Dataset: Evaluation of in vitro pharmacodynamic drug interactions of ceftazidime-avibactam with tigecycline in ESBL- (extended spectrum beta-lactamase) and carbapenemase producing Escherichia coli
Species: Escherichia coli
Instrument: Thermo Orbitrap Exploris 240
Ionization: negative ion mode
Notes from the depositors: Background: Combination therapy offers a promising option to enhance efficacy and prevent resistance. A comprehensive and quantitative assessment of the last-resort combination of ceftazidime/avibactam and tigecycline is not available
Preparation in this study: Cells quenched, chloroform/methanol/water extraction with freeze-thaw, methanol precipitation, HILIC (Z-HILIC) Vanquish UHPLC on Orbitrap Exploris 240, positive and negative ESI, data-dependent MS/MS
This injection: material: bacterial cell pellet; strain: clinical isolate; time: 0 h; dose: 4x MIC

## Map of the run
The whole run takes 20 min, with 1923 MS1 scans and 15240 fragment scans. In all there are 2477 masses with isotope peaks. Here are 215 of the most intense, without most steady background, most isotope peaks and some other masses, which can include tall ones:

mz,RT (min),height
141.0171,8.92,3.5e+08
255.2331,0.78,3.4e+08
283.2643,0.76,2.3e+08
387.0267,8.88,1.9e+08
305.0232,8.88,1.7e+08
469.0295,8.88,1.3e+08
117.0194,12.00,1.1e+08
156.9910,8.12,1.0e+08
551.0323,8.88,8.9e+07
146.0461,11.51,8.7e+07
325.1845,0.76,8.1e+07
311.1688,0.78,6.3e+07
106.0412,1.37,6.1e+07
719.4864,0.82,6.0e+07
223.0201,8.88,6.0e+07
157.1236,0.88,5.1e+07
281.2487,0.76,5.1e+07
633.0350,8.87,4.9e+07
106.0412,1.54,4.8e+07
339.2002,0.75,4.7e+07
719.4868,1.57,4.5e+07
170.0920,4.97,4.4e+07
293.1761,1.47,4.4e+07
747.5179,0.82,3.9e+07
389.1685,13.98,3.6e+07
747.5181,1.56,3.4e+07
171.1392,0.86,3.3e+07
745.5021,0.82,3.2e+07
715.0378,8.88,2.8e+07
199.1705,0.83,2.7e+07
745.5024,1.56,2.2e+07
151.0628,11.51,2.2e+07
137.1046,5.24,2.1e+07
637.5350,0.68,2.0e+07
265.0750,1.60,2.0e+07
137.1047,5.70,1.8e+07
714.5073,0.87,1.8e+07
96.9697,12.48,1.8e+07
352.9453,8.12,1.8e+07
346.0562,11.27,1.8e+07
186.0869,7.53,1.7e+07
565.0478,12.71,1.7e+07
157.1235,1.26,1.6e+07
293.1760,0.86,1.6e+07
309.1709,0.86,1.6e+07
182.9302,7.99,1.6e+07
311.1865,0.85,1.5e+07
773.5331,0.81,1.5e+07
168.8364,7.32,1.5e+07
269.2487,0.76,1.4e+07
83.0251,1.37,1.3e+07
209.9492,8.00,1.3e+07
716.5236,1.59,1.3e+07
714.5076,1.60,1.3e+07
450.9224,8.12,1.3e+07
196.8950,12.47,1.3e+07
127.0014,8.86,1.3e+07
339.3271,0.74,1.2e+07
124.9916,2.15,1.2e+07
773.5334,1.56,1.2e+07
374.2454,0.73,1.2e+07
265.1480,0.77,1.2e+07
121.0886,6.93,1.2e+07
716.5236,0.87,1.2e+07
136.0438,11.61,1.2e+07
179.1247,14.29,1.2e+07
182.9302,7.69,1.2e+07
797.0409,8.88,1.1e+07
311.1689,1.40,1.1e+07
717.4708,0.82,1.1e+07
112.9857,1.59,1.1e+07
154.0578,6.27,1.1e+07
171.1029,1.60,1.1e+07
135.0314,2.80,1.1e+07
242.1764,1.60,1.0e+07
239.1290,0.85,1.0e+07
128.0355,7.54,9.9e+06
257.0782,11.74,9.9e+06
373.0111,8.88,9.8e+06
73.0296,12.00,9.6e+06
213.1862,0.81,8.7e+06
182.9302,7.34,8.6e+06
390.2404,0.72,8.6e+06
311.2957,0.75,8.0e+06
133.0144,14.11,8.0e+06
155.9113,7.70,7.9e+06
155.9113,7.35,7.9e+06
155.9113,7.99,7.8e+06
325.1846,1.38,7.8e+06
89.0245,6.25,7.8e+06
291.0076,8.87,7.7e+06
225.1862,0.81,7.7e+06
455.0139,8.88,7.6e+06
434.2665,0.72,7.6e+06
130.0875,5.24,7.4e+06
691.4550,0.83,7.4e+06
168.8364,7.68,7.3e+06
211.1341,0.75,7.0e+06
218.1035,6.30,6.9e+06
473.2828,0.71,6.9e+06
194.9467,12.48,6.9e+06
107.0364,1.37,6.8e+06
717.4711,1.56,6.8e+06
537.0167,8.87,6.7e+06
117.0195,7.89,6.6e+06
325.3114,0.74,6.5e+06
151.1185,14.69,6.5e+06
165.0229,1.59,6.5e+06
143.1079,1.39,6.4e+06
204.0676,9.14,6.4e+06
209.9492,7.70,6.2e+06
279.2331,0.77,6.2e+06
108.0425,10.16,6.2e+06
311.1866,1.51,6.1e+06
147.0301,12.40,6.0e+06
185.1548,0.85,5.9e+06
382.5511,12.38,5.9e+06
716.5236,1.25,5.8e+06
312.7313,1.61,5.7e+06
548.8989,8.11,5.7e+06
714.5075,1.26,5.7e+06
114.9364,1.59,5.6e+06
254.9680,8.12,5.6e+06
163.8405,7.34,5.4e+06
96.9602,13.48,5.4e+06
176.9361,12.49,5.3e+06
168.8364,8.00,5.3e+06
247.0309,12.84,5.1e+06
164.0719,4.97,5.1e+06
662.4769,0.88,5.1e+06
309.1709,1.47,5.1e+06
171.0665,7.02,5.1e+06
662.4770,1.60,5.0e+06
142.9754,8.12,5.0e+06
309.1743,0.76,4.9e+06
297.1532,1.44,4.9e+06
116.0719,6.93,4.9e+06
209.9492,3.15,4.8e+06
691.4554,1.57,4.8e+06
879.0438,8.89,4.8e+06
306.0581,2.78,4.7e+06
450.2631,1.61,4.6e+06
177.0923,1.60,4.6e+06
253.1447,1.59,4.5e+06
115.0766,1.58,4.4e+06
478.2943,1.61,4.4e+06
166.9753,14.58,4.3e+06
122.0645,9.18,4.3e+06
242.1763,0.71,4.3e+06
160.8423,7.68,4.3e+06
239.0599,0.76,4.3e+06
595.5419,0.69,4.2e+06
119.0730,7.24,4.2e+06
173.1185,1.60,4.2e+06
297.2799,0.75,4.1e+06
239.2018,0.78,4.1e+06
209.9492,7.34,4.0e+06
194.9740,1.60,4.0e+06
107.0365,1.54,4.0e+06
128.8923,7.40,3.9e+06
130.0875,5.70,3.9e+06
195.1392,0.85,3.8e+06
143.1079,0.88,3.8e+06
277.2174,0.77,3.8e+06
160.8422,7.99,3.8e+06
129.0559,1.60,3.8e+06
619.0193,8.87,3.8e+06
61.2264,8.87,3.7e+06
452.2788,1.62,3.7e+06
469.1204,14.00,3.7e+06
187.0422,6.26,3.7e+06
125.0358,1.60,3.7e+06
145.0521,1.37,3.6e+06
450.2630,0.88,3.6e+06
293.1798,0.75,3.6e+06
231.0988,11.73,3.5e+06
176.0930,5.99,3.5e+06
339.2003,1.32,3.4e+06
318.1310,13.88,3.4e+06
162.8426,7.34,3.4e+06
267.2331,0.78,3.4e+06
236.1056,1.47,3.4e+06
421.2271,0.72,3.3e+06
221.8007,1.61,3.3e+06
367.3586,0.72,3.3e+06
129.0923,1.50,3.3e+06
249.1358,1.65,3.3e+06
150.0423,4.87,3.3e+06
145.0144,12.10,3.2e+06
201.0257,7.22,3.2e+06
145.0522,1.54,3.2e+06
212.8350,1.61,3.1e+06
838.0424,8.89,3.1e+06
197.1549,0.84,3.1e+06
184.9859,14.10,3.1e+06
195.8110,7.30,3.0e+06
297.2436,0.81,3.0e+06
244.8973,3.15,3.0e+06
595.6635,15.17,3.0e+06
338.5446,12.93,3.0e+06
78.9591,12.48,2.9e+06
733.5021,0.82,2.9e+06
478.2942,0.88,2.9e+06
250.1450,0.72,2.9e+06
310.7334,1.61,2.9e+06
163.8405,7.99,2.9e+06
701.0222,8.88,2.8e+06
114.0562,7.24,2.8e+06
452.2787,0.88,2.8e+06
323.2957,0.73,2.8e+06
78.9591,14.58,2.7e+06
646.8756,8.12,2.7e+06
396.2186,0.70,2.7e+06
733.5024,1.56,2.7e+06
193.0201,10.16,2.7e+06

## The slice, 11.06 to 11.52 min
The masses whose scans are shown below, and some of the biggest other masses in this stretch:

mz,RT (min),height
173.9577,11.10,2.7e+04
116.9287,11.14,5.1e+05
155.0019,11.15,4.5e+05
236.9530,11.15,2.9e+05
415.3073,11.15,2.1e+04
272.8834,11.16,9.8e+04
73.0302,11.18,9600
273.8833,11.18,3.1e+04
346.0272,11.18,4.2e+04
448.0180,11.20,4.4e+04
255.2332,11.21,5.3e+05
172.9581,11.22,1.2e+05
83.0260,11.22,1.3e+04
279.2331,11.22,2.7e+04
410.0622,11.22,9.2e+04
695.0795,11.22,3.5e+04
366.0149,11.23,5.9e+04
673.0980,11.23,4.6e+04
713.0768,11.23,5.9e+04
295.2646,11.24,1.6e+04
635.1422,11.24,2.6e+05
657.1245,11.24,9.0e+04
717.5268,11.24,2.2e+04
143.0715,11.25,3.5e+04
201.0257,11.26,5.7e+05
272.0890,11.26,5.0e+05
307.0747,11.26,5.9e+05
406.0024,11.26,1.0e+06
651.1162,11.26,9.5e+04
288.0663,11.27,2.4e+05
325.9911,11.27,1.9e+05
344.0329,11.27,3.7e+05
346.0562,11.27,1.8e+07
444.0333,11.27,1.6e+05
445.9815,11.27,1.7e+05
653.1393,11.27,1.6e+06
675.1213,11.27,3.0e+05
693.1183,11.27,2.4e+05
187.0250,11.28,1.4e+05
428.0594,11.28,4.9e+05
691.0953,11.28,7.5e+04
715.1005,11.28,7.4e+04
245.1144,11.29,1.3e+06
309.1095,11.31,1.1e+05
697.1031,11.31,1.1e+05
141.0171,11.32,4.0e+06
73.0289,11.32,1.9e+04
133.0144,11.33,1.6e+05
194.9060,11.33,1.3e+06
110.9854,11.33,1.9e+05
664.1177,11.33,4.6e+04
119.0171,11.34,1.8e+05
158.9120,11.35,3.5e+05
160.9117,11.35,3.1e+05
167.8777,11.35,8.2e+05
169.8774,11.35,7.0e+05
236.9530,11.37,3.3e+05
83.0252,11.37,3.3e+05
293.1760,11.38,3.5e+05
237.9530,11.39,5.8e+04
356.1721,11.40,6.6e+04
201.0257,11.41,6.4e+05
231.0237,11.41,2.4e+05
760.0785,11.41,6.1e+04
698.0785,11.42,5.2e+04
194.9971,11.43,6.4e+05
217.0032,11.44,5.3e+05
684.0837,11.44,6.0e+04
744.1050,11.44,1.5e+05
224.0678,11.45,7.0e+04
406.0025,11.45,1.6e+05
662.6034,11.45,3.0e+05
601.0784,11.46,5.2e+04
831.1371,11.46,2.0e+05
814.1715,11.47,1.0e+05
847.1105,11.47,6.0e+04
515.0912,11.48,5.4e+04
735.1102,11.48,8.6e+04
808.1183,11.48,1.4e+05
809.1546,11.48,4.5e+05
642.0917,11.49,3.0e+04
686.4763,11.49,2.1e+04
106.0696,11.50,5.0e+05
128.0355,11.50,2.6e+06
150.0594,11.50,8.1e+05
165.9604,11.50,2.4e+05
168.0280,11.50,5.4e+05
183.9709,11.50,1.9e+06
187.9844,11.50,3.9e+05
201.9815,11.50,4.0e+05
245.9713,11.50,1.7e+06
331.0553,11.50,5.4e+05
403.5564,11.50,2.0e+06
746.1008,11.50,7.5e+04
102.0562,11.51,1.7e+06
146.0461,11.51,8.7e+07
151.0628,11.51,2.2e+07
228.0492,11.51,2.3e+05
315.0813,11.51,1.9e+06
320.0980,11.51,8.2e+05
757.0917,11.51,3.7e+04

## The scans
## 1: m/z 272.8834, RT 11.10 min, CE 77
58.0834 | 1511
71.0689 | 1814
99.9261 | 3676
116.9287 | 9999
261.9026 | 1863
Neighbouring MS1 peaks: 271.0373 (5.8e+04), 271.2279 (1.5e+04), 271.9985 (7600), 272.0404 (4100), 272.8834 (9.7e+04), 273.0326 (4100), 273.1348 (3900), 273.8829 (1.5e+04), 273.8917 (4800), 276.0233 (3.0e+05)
Likely inorganic or metal-containing ion.

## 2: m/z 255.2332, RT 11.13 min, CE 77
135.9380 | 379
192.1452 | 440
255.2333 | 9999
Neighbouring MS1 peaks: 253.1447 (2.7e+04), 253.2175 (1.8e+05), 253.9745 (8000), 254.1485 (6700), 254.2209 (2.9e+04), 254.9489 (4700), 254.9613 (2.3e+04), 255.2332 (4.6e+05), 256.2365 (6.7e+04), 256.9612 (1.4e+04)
Ion formula C16H31O2-; adduct and structure open. A better scan would help confirm this.

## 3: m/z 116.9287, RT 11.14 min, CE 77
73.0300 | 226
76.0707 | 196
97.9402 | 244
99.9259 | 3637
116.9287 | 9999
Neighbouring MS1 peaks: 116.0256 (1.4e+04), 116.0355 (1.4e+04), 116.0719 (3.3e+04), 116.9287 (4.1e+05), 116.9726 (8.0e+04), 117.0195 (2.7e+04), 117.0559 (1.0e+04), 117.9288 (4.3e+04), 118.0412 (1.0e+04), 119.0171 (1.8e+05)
Likely inorganic or metal-containing ion.

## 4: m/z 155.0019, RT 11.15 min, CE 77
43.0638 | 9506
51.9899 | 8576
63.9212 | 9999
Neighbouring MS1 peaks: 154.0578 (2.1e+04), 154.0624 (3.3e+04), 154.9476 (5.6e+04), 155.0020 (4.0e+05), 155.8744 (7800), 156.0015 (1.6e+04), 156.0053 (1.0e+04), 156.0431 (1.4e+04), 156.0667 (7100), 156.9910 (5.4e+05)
Ion formula probably C3H7O5S-. A better scan would help confirm this. Much of the strong signal is not assigned to this ion.

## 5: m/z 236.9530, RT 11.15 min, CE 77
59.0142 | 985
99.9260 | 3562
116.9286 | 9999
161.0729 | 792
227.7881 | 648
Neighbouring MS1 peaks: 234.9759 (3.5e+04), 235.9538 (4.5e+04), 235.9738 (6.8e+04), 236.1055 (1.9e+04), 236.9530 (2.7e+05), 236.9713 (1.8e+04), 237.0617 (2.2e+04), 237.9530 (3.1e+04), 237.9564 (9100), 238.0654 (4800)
Likely inorganic or metal-containing ion. A better scan would help confirm this.

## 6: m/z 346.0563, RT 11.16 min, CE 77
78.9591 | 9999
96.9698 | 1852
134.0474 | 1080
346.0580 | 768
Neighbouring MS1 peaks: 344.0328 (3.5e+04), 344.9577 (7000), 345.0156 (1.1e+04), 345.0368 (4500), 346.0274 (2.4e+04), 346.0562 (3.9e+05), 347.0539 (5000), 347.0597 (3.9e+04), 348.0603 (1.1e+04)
Likely adenosine 5'-monophosphate, Nc1ncnc2c1ncn2C1OC(COP(=O)(O)O)C(O)C1O (C10H14N5O7P, [M-H]-). Class: Purine nucleotides.
Chance of each structure for C10H14N5O7P [M-H]-:
adenosine 5'-monophosphate, Nc1ncnc2c1ncn2C1OC(COP(=O)(O)O)C(O)C1O (0.86)
something else (0.14)
Assigned peaks:
78.9591: O3P- metaphosphate
96.9698: H2O4P- dihydrogen phosphate
134.0474: C5H4N5- deprotonated adenine
346.0580: C10H13N5O7P- (precursor)

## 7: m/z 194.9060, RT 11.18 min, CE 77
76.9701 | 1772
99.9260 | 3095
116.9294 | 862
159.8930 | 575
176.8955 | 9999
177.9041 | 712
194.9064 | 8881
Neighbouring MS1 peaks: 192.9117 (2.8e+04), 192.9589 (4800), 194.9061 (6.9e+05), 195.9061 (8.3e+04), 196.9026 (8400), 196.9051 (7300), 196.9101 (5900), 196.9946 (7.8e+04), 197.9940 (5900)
Likely inorganic or metal-containing ion.

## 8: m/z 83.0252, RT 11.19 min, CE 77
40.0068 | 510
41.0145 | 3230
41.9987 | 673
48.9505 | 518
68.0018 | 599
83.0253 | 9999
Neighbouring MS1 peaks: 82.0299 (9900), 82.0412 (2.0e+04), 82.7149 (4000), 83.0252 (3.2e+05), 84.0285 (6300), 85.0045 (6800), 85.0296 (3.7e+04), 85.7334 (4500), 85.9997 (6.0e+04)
Ion C3H3N2O-, likely [M-H]- of C3H4N2O; structure open.
Chance of each structure for C3H4N2O [M-H]-:
N-cyanoacetamide, CC(=O)NC#N (0.43)
something else (0.57)
Assigned peaks:
41.9987: CNO-
68.0018: C2N2O-•
83.0253: C3H3N2O- (precursor)

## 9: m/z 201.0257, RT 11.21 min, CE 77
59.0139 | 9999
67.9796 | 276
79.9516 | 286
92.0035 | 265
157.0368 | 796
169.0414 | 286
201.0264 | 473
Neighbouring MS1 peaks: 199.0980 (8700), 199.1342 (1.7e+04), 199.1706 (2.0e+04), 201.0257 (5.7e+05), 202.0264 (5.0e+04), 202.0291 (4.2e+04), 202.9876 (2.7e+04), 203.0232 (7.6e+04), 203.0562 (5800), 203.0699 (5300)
Ranked ion formulas (unconfirmed): C5H13O4S2- 0.09. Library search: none.

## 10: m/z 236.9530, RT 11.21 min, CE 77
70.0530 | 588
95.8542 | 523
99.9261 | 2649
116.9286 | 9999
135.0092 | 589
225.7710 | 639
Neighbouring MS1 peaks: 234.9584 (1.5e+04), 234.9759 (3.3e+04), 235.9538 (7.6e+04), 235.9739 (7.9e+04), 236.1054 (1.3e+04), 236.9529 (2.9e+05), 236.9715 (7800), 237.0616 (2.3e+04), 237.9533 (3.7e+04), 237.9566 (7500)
Likely inorganic or metal-containing ion. A better scan would help confirm this.

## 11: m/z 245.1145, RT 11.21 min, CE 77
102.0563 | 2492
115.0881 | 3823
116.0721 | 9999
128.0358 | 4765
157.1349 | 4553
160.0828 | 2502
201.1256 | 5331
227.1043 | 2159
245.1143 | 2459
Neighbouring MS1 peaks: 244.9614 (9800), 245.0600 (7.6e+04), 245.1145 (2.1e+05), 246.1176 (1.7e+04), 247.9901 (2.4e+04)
C10H18N2O5, seen as [M-H]-. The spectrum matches Val-Glu, CC(C)C(N)C(=O)NC(CCC(=O)O)C(=O)O (MSI level 2).
Assigned peaks:
102.0563: C4H8NO2-
115.0881: C5H11N2O- from *NC(=O)C(N)C(C)C
116.0721: C5H10NO2-
128.0358: C5H6NO3-
157.1349: C8H17N2O-
201.1256: C9H17N2O3-
227.1043: C10H15N2O4-
245.1143: C10H17N2O5- (precursor)

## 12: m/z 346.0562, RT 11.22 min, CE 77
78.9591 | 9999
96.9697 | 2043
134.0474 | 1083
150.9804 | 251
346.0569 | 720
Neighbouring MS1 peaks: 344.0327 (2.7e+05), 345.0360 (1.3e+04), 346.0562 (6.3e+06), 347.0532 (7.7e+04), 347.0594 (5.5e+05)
[M-H]-, C10H14N5O7P, Nc1ncnc2c1ncn2C1OC(COP(=O)(O)O)C(O)C1O, adenosine 5'-monophosphate [level 2] Ambiguous: 3'-AMP (Nc1ncnc2c1ncn2C1OC(CO)C(OP(=O)(O)O)C1O) fits too.
Assigned peaks:
78.9591: O3P-
96.9697: H2O4P-
134.0474: C5H4N5-
150.9804: C3H4O5P-
346.0569: C10H13N5O7P- (precursor)

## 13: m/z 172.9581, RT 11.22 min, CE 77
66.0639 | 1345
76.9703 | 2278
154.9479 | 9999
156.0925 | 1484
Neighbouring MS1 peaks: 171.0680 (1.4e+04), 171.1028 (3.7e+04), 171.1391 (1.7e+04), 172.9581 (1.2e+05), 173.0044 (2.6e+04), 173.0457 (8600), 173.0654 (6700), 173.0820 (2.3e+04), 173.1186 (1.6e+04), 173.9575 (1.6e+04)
Likely inorganic or metal-containing ion.

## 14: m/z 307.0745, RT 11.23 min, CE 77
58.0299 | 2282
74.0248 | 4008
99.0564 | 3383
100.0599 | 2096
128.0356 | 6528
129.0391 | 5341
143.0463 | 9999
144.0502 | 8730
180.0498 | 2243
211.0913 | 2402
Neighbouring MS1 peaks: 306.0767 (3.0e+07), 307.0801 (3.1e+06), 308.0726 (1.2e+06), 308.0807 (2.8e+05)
No formula scored well. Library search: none. The spectrum may be mixed.

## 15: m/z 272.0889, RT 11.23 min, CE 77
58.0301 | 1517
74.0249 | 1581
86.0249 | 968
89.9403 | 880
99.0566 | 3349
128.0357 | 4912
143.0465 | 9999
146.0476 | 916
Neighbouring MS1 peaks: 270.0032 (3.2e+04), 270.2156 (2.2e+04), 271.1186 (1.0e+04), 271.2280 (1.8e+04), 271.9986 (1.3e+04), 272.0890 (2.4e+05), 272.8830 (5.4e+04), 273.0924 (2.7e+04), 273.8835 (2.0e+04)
Ion formula C10H14N3O6-; adduct and structure open.
Assigned peaks:
58.0301: C2H4NO-
74.0249: C2H4NO2-
86.0249: C3H4NO2-
99.0566: C4H7N2O-
128.0357: C5H6NO3-
143.0465: C5H7N2O3-

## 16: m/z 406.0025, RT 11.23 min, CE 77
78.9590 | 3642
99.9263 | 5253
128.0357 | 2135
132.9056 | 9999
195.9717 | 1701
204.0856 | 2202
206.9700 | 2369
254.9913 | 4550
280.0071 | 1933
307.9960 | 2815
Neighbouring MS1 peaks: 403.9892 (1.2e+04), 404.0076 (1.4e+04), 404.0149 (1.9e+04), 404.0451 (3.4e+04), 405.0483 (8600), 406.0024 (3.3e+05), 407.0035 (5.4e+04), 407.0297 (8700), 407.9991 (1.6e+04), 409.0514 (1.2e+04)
Likely inorganic or metal-containing ion.

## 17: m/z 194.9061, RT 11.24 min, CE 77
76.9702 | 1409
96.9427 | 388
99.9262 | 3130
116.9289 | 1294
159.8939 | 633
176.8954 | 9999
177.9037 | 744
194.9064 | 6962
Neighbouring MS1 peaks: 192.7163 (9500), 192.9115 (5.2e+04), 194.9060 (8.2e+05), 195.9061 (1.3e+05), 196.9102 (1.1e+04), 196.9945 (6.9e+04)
Likely inorganic or metal-containing ion.

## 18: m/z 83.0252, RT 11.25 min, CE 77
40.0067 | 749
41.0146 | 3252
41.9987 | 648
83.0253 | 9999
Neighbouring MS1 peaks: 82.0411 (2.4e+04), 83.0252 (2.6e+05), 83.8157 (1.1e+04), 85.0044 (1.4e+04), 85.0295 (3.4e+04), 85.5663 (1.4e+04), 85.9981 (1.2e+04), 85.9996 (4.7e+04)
Ion C3H3N2O-, likely [M-H]- of C3H4N2O; structure open.
Chance of each structure for C3H4N2O [M-H]-:
N-cyanoacetamide, CC(=O)NC#N (0.31)
something else (0.69)
Assigned peaks:
41.9987: CNO-
83.0253: C3H3N2O- (precursor)

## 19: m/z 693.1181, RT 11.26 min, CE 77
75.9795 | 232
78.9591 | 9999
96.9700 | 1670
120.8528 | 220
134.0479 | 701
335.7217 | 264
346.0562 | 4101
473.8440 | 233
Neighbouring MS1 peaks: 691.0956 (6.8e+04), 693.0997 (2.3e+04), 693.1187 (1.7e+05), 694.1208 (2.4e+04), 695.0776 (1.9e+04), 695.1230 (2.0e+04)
Appears at about the same time as scan 6, and together they fit one molecule, C10H14N5O7P, as [M-H]- there and [2M-H]- here. So this ion is probably C20H27N10O14P2-.
Assigned peaks:
78.9591: O3P-
96.9700: H2O4P-
134.0479: C5H4N5-

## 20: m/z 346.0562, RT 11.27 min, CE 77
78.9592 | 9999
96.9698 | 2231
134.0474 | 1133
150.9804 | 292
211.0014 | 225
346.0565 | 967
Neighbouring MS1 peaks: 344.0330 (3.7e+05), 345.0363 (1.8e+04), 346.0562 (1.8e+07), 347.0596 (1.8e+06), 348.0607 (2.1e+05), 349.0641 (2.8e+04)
adenosine 5'-monophosphate, C10H14N5O7P, [M-H]-, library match (level 2). SMILES C1(O)C(O)C(COP(=O)(O)O)OC1n1cnc2c(N)ncnc21 Could also be 3'-AMP (Nc1ncnc2c1ncn2C1OC(CO)C(OP(=O)(O)O)C1O).
Assigned peaks:
78.9592: O3P-
96.9698: H2O4P-
134.0474: C5H4N5-
150.9804: C3H4O5P-
211.0014: C5H8O7P-
346.0565: C10H13N5O7P- (precursor)

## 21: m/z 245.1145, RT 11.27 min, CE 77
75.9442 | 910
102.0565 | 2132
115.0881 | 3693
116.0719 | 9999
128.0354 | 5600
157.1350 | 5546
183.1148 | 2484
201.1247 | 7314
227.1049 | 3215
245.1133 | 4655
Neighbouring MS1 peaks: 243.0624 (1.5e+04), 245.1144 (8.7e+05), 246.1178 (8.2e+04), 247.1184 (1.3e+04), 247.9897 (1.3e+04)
Level 2: Val-Glu | C10H18N2O5 | [M-H]- | CC(C)C(N)C(=O)NC(CCC(=O)O)C(=O)O.
Assigned peaks:
102.0565: C4H8NO2-
115.0881: C5H11N2O- from *NC(=O)C(N)C(C)C
116.0719: C5H10NO2-
128.0354: C5H6NO3-
157.1350: C8H17N2O-
183.1148: C9H15N2O2-
201.1247: C9H17N2O3-
227.1049: C10H15N2O4-
245.1133: C10H17N2O5- (precursor)

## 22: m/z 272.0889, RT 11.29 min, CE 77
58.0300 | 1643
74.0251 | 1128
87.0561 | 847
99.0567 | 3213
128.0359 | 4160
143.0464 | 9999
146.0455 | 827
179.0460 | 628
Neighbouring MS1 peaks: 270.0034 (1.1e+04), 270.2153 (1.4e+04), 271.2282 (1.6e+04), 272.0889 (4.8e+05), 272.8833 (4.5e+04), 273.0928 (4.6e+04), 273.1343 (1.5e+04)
Ion formula C10H14N3O6-; adduct and structure open.
Assigned peaks:
58.0300: C2H4NO-
74.0251: C2H4NO2-
87.0561: C3H7N2O-
99.0567: C4H7N2O-
128.0359: C5H6NO3-
143.0464: C5H7N2O3-
146.0455: C5H8NO4-
179.0460: C8H7N2O3-

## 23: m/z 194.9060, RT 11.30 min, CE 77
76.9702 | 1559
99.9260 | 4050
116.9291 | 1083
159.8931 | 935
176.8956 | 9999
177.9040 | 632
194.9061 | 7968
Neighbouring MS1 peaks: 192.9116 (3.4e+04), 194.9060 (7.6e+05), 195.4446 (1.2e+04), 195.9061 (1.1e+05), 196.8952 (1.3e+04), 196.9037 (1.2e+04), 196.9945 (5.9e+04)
Likely inorganic or metal-containing ion.

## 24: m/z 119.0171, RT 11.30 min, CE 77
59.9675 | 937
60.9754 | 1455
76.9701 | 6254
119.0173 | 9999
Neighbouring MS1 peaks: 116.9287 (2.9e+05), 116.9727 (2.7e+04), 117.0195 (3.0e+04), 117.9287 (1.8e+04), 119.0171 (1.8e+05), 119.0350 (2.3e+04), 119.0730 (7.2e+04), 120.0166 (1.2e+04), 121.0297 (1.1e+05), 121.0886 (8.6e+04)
Ion formula probably C4H7O2S-.
Assigned peaks:
60.9754: CHOS-
76.9701: CHO2S-
119.0173: C4H7O2S- (precursor)

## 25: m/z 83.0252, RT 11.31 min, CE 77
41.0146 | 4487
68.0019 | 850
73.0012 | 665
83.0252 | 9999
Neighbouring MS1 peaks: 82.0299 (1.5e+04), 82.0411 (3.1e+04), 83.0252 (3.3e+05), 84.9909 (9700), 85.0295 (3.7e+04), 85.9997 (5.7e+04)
Ion C3H3N2O-, likely [M-H]- of C3H4N2O; structure open.
Chance of each structure for C3H4N2O [M-H]-:
1,3-Dihydroimidazol-2-one, O=c1[nH]cc[nH]1 (0.28)
Cyanoacetamide, N#CCC(N)=O (0.04)
something else (0.68)
Assigned peaks:
68.0019: C2N2O-•
83.0252: C3H3N2O- (precursor)

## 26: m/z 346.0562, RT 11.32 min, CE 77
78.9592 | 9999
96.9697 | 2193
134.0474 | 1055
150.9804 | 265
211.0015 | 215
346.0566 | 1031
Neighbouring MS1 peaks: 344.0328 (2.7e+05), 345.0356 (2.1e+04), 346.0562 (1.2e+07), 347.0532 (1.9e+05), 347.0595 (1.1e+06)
[M-H]- of adenosine 5'-monophosphate (C10H14N5O7P); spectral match. Nc1ncnc2c1ncn2C1OC(COP(=O)(O)O)C(O)C1O Ambiguous: 3'-AMP (Nc1ncnc2c1ncn2C1OC(CO)C(OP(=O)(O)O)C1O) fits too.
Assigned peaks:
78.9592: O3P-
96.9697: H2O4P-
134.0474: C5H4N5-
150.9804: C3H4O5P-
211.0015: C5H8O7P-
346.0566: C10H13N5O7P- (precursor)

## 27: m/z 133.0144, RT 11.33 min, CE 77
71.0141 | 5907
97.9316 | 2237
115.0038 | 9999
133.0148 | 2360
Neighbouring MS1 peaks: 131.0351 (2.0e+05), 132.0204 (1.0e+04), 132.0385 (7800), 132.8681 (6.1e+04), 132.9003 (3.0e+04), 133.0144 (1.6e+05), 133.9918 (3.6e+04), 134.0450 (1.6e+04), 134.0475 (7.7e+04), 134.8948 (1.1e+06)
Ion formula C4H5O5-; adduct and structure open.
Assigned peaks:
71.0141: C3H3O2-
115.0038: C4H3O4-
133.0148: C4H5O5- (precursor)

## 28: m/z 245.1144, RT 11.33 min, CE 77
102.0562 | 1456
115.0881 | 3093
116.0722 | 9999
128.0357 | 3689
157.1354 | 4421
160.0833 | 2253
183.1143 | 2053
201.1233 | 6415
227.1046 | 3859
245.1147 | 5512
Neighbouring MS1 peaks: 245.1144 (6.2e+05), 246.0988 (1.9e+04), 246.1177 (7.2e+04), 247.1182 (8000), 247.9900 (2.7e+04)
Level 2: Val-Glu | C10H18N2O5 | [M-H]- | CC(C)C(N)C(=O)NC(CCC(=O)O)C(=O)O.
Assigned peaks:
102.0562: C4H8NO2-
115.0881: C5H11N2O- from *NC(=O)C(N)C(C)C
116.0722: C5H10NO2-
128.0357: C5H6NO3-
157.1354: C8H17N2O-
183.1143: C9H15N2O2-
227.1046: C10H15N2O4-
245.1147: C10H17N2O5- (precursor)

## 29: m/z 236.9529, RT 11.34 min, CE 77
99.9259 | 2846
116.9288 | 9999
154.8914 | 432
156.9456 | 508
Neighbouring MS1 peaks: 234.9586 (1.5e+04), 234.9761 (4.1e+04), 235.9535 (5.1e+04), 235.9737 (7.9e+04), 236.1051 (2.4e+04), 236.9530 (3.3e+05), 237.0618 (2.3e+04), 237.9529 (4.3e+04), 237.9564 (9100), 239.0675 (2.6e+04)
Likely inorganic or metal-containing ion.

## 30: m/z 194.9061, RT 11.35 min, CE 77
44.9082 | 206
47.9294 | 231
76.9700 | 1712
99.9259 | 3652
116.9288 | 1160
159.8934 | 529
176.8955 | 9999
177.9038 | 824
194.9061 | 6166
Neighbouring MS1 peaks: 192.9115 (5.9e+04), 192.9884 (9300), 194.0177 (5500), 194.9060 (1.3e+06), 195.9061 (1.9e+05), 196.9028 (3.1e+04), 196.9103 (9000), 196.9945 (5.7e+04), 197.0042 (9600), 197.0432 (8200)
Likely inorganic or metal-containing ion.

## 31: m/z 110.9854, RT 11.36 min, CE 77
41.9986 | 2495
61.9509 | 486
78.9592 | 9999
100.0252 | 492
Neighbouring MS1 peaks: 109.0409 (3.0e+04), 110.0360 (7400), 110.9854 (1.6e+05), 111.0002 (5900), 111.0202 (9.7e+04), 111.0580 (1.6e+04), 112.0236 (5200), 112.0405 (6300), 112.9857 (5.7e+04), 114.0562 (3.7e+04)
Ion CH4O4P-, likely [M-H]- of CH5O4P; structure open.
Chance of each structure for CH5O4P [M-H]-:
Methyl dihydrogen phosphate, COP(=O)(O)O (0.41)
(Hydroxymethyl)phosphonic acid, O=P(O)(O)CO (0.20)
something else (0.39)
Assigned peaks:
78.9592: O3P-

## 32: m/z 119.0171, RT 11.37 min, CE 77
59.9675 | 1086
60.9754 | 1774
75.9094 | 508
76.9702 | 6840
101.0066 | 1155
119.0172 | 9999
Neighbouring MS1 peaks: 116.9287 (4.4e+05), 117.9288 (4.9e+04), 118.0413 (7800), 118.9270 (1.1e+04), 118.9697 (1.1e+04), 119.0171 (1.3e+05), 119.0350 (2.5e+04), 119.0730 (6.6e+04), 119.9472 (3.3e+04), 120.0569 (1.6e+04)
Ion formula probably C4H7O2S-.
Assigned peaks:
60.9754: CHOS-
76.9702: CHO2S-
101.0066: C4H5OS-
119.0172: C4H7O2S- (precursor)

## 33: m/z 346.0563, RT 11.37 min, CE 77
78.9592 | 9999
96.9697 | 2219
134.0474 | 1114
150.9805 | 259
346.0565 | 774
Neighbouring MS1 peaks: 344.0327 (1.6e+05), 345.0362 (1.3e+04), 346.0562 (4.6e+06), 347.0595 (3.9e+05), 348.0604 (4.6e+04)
Neutral formula C10H14N5O7P ([M-H]-); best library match adenosine 5'-monophosphate, SMILES Nc1ncnc2c1ncn2C1OC(COP(=O)(O)O)C(O)C1O. Ambiguous: 3'-AMP (Nc1ncnc2c1ncn2C1OC(CO)C(OP(=O)(O)O)C1O) fits too.
Assigned peaks:
78.9592: O3P-
96.9697: H2O4P-
134.0474: C5H4N5-
150.9805: C3H4O5P-
346.0565: C10H13N5O7P- (precursor)

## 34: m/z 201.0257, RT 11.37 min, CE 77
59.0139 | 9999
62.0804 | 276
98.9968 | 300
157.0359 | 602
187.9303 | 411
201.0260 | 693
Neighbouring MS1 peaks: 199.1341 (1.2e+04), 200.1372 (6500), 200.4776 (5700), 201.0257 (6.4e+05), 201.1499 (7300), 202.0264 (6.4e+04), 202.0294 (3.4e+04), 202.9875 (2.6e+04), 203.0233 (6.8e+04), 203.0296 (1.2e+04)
Ranked ion formulas (unconfirmed): C5H13O4S2- 0.09. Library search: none.

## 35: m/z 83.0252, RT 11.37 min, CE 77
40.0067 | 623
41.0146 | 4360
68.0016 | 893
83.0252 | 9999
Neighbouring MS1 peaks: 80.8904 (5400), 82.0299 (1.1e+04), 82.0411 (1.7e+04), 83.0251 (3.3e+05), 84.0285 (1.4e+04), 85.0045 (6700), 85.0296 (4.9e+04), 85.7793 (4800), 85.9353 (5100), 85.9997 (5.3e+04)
Ion C3H3N2O-, likely [M-H]- of C3H4N2O; structure open.
Chance of each structure for C3H4N2O [M-H]-:
N-cyanoacetamide, CC(=O)NC#N (0.43)
something else (0.57)
Assigned peaks:
68.0016: C2N2O-•
83.0252: C3H3N2O- (precursor)

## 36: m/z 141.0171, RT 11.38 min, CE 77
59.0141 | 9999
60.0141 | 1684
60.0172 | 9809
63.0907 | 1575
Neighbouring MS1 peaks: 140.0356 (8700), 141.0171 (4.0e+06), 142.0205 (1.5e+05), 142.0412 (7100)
Ion formula probably C4H6NaO4-. Another ion of the same compound would help confirm this. Much of the strong signal is not assigned to this ion.

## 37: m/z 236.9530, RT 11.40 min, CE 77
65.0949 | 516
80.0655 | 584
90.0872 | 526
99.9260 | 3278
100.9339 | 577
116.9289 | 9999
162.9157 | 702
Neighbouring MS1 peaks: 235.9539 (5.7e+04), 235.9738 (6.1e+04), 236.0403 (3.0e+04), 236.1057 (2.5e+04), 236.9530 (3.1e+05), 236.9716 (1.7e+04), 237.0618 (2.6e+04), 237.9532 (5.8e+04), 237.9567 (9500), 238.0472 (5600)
Likely inorganic or metal-containing ion. A better scan would help confirm this.

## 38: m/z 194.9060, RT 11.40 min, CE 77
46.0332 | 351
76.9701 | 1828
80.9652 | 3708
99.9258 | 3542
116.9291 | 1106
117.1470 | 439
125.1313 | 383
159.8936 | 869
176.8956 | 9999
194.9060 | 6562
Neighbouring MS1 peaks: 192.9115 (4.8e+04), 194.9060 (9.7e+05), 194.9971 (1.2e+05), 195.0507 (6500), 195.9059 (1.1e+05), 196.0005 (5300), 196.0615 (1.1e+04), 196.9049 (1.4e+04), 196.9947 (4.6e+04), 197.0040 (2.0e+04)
Likely inorganic or metal-containing ion.

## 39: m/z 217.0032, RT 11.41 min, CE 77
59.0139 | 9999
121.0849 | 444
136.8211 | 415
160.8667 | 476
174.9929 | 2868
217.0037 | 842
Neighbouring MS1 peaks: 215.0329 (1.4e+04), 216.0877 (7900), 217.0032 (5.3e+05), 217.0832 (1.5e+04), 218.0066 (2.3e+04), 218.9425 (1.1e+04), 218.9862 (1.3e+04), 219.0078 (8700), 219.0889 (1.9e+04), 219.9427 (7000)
Mass differences fit C2H2O to 174.9929. Ranked ion formulas (unconfirmed): C4H11O6P2- 0.31. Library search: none.

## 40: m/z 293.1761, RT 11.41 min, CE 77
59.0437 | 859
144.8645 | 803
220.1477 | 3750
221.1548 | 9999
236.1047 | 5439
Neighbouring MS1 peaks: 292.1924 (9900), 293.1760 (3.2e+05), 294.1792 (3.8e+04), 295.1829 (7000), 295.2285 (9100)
Ion formula C17H25O4-; adduct and structure open. Class: Prenol lipids.
Assigned peaks:
220.1477: C14H20O2-•
221.1548: C14H21O2-

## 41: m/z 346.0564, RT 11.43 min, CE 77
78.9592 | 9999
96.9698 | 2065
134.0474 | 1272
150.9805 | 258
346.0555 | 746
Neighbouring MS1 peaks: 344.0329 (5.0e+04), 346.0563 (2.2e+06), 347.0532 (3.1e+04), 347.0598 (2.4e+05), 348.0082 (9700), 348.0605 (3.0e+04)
C10H14N5O7P, seen as [M-H]-. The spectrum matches adenosine 5'-monophosphate, Nc1ncnc2c1ncn2C1OC(COP(=O)(O)O)C(O)C1O (MSI level 2). The spectrum does not separate it from 3'-AMP (Nc1ncnc2c1ncn2C1OC(CO)C(OP(=O)(O)O)C1O).
Assigned peaks:
78.9592: O3P-
96.9698: H2O4P-
134.0474: C5H4N5-
150.9805: C3H4O5P-
346.0555: C10H13N5O7P- (precursor)

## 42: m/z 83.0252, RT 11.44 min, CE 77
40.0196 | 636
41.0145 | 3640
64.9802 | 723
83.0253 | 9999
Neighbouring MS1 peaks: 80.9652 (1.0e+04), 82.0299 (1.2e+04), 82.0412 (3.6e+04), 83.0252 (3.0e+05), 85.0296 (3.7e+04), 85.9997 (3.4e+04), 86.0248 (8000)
Ion formula C3H3N2O-; adduct and structure open.
Chance of each structure for C3H4N2O [M-H]-:
1,3-Dihydroimidazol-2-one, O=c1[nH]cc[nH]1 (0.28)
Cyanoacetamide, N#CCC(N)=O (0.04)
something else (0.68)
Assigned peaks:
40.0196: C2H2N-
83.0253: C3H3N2O- (precursor)

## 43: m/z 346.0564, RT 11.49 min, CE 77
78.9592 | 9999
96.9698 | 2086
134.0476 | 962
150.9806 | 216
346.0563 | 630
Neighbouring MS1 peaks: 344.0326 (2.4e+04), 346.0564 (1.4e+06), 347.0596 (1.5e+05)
[M-H]- of adenosine 5'-monophosphate (C10H14N5O7P); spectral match. Nc1ncnc2c1ncn2C1OC(COP(=O)(O)O)C(O)C1O The spectrum does not separate it from 3'-AMP (Nc1ncnc2c1ncn2C1OC(CO)C(OP(=O)(O)O)C1O).
Assigned peaks:
78.9592: O3P-
96.9698: H2O4P-
134.0476: C5H4N5-
150.9806: C3H4O5P-
346.0563: C10H13N5O7P- (precursor)

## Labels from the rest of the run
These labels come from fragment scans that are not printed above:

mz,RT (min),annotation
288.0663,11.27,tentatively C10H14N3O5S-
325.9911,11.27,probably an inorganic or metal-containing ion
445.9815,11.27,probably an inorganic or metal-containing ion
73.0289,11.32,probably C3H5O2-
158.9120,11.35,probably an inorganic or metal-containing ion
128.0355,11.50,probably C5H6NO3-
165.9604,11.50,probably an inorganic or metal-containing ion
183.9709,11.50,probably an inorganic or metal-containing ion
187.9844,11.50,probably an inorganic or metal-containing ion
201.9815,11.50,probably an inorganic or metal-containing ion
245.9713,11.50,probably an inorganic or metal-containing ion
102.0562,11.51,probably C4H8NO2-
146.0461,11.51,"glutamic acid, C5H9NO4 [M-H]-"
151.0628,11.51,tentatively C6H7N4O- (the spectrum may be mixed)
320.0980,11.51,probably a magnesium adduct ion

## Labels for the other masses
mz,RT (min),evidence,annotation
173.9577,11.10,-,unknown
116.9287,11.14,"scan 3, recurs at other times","probably an inorganic or metal-containing ion (perhaps background, or a peak's tail)"
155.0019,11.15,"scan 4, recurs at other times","tentatively C3H7O5S- (the spectrum may be mixed) (perhaps background, or a peak's tail)"
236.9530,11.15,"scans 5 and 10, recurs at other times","probably an inorganic or metal-containing ion (perhaps background, or a peak's tail)"
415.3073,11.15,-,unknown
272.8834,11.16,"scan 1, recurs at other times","probably an inorganic or metal-containing ion (perhaps background, or a peak's tail)"
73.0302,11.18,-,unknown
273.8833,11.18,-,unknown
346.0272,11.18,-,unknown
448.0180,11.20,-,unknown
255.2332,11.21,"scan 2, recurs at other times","probably C16H31O2- (perhaps background, or a peak's tail)"
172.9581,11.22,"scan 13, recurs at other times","probably an inorganic or metal-containing ion (perhaps background, or a peak's tail)"
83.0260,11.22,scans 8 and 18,probably C3H4N2O [M-H]-
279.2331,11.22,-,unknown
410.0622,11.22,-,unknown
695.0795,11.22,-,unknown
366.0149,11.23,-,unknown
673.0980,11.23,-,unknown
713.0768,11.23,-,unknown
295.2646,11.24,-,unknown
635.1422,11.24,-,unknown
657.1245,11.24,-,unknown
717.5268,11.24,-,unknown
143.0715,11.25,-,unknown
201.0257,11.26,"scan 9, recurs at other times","unknown (perhaps background, or a peak's tail)"
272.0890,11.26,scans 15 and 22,C10H14N3O6-
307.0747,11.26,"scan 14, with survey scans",probably an isotope peak of 306.0767
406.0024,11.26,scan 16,probably an inorganic or metal-containing ion
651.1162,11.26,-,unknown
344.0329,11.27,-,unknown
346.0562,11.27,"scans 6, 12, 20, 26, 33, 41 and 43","likely adenosine 5'-monophosphate, C10H14N5O7P [M-H]-"
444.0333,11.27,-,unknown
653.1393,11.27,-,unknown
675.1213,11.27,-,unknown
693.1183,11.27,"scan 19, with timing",probably [2M-H]- of the molecule that gives 346.0562 (likely adenosine 5'-monophosphate)
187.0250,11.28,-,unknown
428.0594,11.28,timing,probably [M-H+CH3COONa]- of the molecule that gives 346.0562 (likely adenosine 5'-monophosphate)
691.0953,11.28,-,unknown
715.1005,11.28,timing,probably [2M+Na-2H]- of the molecule that gives 346.0562 (likely adenosine 5'-monophosphate)
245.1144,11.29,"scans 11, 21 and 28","putatively Val-Glu, C10H18N2O5 [M-H]-"
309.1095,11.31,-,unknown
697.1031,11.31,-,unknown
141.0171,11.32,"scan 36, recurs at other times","tentatively C4H6NaO4- (the spectrum may be mixed) (perhaps background, or a peak's tail)"
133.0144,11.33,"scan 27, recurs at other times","C4H5O5- (perhaps background, or a peak's tail)"
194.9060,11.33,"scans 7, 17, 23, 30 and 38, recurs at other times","probably an inorganic or metal-containing ion (perhaps background, or a peak's tail)"
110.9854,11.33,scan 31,probably CH5O4P [M-H]-
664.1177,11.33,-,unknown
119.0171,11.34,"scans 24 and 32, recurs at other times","tentatively C4H7O2S- (perhaps background, or a peak's tail)"
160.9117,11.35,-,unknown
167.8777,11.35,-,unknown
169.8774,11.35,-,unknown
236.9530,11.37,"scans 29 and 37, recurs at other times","probably an inorganic or metal-containing ion (perhaps background, or a peak's tail)"
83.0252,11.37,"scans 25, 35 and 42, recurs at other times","probably C3H4N2O [M-H]- (perhaps background, or a peak's tail)"
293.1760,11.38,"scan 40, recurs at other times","C17H25O4- (perhaps background, or a peak's tail)"
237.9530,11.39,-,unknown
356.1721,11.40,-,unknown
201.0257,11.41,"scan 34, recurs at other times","unknown (perhaps background, or a peak's tail)"
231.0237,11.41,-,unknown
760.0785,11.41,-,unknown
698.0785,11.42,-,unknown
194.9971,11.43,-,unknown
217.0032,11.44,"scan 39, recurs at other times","unknown (perhaps background, or a peak's tail)"
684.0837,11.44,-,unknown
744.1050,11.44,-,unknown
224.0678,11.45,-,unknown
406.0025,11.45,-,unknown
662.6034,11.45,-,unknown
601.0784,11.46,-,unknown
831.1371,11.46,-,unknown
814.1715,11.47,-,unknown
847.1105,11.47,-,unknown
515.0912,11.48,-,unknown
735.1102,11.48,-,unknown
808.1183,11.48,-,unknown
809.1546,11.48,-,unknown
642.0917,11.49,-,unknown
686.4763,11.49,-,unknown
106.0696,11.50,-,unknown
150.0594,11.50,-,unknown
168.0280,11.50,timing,probably [M+Na-2H]- of the molecule that gives 146.0461 (glutamic acid)
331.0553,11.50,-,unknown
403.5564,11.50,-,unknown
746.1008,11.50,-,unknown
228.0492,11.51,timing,probably [M-H+CH3COONa]- of the molecule that gives 146.0461 (glutamic acid)
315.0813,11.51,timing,probably [2M+Na-2H]- of the molecule that gives 146.0461 (glutamic acid)
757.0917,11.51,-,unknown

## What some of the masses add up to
- At 11.27 min, 4 masses probably come from one molecule, likely adenosine 5'-monophosphate (C10H14N5O7P): 346.0562 [M-H]-, 428.0594 [M-H+CH3COONa]-, 693.1183 [2M-H]- and 715.1005 [2M+Na-2H]-.
- At 11.51 min, 4 masses probably come from one molecule, glutamic acid (C5H9NO4): 146.0461 [M-H]-, 168.0280 [M+Na-2H]-, 228.0492 [M-H+CH3COONa]- and 315.0813 [2M+Na-2H]-.